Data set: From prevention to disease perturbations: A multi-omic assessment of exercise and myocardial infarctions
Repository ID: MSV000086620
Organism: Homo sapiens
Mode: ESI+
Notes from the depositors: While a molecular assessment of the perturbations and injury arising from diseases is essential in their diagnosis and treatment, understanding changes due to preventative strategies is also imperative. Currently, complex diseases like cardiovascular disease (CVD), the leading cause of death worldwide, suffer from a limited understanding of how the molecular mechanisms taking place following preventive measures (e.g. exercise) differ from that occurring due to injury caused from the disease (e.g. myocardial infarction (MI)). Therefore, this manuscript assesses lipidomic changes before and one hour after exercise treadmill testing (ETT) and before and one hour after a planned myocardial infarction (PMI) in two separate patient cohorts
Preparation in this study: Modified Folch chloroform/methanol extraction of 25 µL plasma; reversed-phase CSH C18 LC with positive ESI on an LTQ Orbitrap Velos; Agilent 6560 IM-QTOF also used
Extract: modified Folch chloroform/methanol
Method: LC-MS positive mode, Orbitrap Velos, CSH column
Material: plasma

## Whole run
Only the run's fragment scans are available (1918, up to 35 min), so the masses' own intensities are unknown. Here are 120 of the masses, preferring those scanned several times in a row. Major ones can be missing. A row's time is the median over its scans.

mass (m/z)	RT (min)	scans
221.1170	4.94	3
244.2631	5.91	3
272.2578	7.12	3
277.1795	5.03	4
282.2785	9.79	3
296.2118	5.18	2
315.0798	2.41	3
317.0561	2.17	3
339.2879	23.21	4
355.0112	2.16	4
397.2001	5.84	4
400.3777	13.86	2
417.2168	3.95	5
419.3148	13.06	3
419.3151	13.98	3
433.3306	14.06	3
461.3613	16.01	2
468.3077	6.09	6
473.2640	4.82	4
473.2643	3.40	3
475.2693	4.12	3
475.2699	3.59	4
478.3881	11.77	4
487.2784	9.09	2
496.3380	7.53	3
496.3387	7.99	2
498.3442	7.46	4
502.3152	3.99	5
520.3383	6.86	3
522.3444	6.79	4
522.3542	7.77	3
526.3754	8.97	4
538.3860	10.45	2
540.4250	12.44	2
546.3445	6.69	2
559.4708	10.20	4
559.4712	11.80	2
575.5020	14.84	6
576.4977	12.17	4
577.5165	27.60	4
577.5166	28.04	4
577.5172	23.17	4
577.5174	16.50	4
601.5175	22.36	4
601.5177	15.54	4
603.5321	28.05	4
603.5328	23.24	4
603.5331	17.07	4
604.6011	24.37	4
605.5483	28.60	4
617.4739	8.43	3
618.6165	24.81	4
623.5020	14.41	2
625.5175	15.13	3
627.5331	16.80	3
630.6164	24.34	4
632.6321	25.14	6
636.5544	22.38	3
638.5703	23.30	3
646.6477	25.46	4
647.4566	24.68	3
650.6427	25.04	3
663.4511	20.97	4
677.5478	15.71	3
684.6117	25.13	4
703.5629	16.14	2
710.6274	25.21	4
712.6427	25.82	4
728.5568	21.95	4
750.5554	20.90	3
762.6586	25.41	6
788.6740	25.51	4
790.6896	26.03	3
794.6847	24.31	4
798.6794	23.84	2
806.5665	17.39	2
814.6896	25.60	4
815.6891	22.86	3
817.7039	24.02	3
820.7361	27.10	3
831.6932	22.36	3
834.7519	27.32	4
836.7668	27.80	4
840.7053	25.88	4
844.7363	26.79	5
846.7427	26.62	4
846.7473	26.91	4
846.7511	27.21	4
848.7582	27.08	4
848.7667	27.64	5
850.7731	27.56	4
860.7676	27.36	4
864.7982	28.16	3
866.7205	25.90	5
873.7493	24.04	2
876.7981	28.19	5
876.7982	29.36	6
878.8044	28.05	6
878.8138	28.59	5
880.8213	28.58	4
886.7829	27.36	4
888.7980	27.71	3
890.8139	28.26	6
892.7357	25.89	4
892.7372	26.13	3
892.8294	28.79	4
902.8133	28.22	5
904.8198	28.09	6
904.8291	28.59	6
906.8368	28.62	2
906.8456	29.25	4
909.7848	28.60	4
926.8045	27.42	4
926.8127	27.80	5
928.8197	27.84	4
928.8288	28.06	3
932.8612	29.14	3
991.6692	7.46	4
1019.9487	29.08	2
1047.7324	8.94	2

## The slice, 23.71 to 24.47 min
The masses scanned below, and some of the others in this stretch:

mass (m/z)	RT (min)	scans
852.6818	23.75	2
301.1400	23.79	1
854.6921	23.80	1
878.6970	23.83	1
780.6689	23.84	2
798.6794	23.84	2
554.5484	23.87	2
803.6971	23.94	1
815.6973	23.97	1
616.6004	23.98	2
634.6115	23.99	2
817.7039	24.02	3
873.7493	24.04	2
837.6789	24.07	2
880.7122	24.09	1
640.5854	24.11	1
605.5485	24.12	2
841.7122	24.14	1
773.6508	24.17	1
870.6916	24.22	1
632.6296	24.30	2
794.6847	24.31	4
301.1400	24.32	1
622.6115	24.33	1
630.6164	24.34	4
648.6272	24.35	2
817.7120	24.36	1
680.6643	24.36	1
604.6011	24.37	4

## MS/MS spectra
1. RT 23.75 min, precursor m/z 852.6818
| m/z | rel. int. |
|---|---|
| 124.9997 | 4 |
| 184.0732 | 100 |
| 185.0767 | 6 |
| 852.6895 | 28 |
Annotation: Lipid: PC O-42:4 (C50H94NO7P, [M+H]+).
Annotated peaks: 124.9997 = C2H6O4P+ | 184.0732 = C5H15NO4P+ | 852.6895 = C50H95NO7P+ (precursor)

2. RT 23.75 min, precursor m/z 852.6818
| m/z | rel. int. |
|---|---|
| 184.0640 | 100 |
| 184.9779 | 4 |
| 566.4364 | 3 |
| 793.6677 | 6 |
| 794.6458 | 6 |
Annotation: The ion is C50H95NO7P+. Class: Glycerophospholipids. A better scan would help confirm this.

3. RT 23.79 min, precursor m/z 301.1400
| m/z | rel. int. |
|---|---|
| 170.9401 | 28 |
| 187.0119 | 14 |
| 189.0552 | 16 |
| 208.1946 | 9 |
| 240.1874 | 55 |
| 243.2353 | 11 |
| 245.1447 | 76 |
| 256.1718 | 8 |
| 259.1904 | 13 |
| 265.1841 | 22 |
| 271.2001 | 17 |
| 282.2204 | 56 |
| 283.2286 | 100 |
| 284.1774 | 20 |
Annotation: Tentative composition C16H22NaO4+. A better scan would help confirm this.

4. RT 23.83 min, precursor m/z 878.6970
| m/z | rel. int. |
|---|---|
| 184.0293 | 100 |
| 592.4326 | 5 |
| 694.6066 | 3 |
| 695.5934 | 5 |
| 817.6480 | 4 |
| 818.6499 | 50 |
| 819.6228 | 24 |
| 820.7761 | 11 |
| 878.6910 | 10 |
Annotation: Tentative composition C52H97NO7P+. A better scan would help confirm this.

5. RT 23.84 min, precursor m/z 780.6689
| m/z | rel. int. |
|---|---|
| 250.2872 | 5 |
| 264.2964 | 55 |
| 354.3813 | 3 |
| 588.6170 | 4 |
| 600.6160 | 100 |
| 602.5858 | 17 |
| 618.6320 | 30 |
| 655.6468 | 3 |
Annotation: The ion is C47H90NO7+. A better scan would help confirm this.

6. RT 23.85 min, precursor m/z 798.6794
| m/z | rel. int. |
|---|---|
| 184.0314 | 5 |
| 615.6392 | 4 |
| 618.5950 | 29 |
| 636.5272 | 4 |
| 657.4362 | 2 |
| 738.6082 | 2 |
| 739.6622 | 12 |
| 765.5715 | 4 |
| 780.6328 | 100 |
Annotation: Tentative composition C47H92NO8+. A better scan would help confirm this.

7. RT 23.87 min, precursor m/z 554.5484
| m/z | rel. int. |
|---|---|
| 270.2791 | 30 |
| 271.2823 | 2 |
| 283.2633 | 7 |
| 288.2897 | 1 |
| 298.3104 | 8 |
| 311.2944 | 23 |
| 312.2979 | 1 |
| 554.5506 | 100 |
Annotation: Tentative composition C35H72NO3+. A better scan would help confirm this.
Annotated peaks: 270.2791 = C17H36NO+ | 283.2633 = C18H35O2+ | 288.2897 = C17H38NO2+ | 298.3104 = C19H40NO+ | 311.2944 = C20H39O2+ | 554.5506 = C35H72NO3+ (precursor)

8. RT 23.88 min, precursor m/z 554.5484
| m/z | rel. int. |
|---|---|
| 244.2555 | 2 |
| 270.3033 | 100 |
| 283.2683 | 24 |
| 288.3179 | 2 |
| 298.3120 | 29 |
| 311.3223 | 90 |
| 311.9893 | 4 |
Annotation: Tentative composition C35H72NO3+. A better scan would help confirm this.

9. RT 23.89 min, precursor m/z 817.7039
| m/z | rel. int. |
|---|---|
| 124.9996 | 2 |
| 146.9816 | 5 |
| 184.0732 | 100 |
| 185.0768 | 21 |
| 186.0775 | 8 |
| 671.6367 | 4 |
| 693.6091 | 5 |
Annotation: Tentative composition C47H96N2O6P+. The selected precursor is its M+2 isotope peak.

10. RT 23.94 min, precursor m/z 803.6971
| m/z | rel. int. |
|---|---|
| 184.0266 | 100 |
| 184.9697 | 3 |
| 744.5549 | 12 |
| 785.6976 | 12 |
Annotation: Tentative composition C46H96N2O6P+. A better scan would help confirm this.

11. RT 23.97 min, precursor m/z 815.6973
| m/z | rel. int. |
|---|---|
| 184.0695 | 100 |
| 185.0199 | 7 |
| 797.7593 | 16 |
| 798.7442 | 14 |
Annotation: The ion is C47H96N2O6P+.

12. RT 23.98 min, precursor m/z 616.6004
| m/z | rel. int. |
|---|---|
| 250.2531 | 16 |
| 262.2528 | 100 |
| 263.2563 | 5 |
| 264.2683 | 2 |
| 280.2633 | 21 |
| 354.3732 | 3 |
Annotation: The ion is C41H78NO2+.
Annotated peaks: 250.2531 = C17H32N+ | 262.2528 = C18H32N+ | 280.2633 = C18H34NO+

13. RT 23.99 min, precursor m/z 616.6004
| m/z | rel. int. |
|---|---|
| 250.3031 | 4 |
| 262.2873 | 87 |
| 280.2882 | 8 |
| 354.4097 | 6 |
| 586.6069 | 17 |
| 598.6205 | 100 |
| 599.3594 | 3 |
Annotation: Likely inorganic or metal-containing ion.

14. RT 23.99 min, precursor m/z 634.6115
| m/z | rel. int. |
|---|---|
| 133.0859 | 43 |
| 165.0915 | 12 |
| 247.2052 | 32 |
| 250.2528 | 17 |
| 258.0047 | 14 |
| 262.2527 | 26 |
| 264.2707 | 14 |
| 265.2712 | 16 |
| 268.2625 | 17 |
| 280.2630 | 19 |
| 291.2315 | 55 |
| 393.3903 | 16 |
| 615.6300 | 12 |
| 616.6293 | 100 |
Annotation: The ion is C41H80NO3+.
Annotated peaks: 165.0915 = C10H13O2+ | 247.2052 = C17H27O+ | 250.2528 = C17H32N+ | 262.2527 = C18H32N+ | 268.2625 = C17H34NO+ | 280.2630 = C18H34NO+ | 291.2315 = C19H31O2+

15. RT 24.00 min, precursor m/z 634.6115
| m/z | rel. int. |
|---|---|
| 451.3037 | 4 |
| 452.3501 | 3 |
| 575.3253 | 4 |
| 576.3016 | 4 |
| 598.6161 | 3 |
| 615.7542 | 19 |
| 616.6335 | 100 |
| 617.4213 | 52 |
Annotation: Tentative composition C41H80NO3+. A better scan would help confirm this. Some main peaks are unassigned, so the spectrum may be mixed.

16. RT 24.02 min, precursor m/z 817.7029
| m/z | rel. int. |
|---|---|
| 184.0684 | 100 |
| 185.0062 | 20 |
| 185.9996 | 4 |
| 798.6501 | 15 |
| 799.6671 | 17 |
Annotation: Tentative composition C47H96N2O6P+. The selected precursor is its M+2 isotope peak.

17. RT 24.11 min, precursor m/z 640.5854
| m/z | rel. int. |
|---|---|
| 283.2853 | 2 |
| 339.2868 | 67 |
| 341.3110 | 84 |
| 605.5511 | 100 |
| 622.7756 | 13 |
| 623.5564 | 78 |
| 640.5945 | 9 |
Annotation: The ion is C39H78NO5+. A better scan would help confirm this.

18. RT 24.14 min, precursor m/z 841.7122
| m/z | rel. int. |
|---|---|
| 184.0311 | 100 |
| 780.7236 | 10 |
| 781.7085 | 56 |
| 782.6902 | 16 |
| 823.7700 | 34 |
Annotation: Probably SM 44:2;O2, C49H97N2O6P, as [M+H]+. A better scan would help confirm this.

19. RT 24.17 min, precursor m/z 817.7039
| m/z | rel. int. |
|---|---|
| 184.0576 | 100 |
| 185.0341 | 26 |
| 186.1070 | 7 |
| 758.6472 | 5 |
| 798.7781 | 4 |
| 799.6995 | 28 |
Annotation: Tentative composition C47H96N2O6P+. The selected precursor is its M+2 isotope peak.

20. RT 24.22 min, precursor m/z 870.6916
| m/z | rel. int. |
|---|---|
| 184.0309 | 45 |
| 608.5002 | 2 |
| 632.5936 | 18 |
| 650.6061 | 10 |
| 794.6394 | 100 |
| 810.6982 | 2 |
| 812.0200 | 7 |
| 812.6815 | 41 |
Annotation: Probably PC 42:2, C50H96NO8P, as [M+H]+. A better scan would help confirm this.
Annotated peaks: 650.6061 = C41H80NO4+ | 794.6394 = C47H89NO6P+ (loss of C3H8O2)

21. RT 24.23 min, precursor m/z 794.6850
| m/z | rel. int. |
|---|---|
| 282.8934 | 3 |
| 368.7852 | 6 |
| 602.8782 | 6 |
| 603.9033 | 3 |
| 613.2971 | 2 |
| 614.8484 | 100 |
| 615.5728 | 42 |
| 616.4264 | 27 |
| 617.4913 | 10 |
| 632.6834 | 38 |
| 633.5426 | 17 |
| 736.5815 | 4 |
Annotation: The ion is C48H92NO7+. A better scan would help confirm this. Some main peaks are unassigned, so the spectrum may be mixed.

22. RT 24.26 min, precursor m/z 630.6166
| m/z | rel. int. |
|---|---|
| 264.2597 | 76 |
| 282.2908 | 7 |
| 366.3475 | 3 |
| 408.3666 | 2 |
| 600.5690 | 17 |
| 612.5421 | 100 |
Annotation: Tentative composition C42H80NO2+. This ion alone may not settle the call. Some main peaks are unassigned, so the spectrum may be mixed.

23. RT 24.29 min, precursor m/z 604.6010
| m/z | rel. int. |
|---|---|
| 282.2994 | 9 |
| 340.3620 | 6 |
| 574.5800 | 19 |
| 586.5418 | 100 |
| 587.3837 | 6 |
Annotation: Likely inorganic or metal-containing ion.

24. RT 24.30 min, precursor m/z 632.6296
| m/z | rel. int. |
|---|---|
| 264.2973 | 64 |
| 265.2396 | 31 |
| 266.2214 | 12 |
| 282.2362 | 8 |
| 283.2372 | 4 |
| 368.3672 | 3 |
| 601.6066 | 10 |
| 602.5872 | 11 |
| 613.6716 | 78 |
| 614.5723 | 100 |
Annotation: The ion is C42H82NO2+. A better scan would help confirm this. Some main peaks are unassigned, so the spectrum may be mixed.

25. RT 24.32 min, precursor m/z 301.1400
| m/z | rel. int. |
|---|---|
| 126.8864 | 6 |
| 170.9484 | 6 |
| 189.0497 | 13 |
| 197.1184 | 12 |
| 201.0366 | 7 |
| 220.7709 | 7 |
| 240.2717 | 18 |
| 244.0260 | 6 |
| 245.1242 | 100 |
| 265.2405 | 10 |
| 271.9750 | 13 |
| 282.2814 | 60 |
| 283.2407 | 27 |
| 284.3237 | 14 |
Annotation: Tentative composition C16H22NaO4+. A better scan would help confirm this.

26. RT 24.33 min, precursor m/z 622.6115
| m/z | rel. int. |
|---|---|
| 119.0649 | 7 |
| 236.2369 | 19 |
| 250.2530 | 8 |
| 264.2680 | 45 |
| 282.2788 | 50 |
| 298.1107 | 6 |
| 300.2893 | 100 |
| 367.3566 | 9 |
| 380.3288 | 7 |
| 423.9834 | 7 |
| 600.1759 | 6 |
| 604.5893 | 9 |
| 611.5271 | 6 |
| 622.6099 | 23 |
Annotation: [M+H]+ of Cer 40:1;O2, C40H79NO3 (rule-based lipid annotation).
Annotated peaks: 236.2369 = C16H30N+ | 250.2530 = C17H32N+ | 264.2680 = C18H34N+ | 282.2788 = C18H36NO+ | 300.2893 = C18H38NO2+ | 367.3566 = C24H47O2+ | 622.6099 = C40H80NO3+ (precursor)

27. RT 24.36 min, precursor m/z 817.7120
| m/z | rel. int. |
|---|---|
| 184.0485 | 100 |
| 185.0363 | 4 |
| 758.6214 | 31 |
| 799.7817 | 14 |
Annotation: Tentative composition C47H98N2O6P+. A better scan would help confirm this.

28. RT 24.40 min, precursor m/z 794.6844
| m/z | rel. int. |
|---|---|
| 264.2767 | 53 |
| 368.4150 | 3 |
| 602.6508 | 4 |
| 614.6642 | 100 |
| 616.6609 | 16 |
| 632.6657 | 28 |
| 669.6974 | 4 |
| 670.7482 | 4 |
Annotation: Tentative composition C48H92NO7+.

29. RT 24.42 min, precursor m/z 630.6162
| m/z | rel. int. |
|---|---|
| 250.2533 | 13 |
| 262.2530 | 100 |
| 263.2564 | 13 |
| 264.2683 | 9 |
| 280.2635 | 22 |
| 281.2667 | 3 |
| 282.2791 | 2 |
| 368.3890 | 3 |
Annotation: The ion is C42H80NO2+.
Annotated peaks: 250.2533 = C17H32N+ | 262.2530 = C18H32N+ | 264.2683 = C18H34N+ | 280.2635 = C18H34NO+

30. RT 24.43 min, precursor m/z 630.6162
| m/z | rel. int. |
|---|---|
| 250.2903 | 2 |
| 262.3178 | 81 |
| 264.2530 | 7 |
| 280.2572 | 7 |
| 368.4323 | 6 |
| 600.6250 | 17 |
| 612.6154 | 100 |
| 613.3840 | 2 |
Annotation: Tentative composition C42H80NO2+. A better scan would help confirm this. Some main peaks are unassigned, so the spectrum may be mixed.

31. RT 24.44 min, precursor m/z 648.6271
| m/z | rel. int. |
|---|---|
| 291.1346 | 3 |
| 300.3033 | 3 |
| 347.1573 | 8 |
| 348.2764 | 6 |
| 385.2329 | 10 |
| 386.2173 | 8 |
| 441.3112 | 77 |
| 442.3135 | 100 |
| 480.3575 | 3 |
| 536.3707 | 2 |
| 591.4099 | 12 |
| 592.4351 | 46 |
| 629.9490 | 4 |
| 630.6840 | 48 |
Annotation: The ion is C42H82NO3+. A better scan would help confirm this.

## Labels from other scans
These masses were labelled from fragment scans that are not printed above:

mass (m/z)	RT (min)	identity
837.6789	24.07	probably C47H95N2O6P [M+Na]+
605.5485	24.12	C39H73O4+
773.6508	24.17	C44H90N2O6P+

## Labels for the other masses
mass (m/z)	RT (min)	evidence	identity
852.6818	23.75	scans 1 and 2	PC O-42:4, C50H94NO7P [M+H]+
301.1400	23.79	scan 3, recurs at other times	tentatively C16H22NaO4+ (perhaps background, or a peak's tail)
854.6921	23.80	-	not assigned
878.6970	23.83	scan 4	tentatively C52H97NO7P+
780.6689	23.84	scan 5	probably C47H90NO7+
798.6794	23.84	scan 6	tentatively C47H92NO8+
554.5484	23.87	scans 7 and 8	tentatively C35H72NO3+
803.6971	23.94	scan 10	tentatively C46H96N2O6P+
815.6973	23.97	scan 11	probably C47H96N2O6P+
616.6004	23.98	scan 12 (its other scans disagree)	C41H78NO2+
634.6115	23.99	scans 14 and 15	C41H80NO3+
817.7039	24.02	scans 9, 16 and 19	perhaps an isotope peak of C47H96N2O6P+
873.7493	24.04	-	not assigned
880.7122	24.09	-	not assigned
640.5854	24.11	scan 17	probably C39H78NO5+
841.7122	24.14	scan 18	likely SM 44:2;O2, C49H97N2O6P [M+H]+
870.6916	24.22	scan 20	likely PC 42:2, C50H96NO8P [M+H]+
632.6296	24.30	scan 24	probably C42H82NO2+ (the spectrum may be mixed)
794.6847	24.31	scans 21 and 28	probably C48H92NO7+ (the spectrum may be mixed)
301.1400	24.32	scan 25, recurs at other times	tentatively C16H22NaO4+ (perhaps background, or a peak's tail)
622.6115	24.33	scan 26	Cer 40:1;O2, C40H79NO3 [M+H]+
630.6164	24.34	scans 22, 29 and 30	tentatively C42H80NO2+ (the spectrum may be mixed)
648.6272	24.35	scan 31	probably C42H82NO3+
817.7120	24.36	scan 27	tentatively C47H98N2O6P+
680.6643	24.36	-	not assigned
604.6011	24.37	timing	probably [M+H-H2O]+ of the molecule that gives 622.6115 (Cer 40:1;O2)

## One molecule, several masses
- At 24.33 min, 2 masses probably come from one molecule, Cer 40:1;O2 (C40H79NO3): 622.6115 [M+H]+ and 604.6011 [M+H-H2O]+.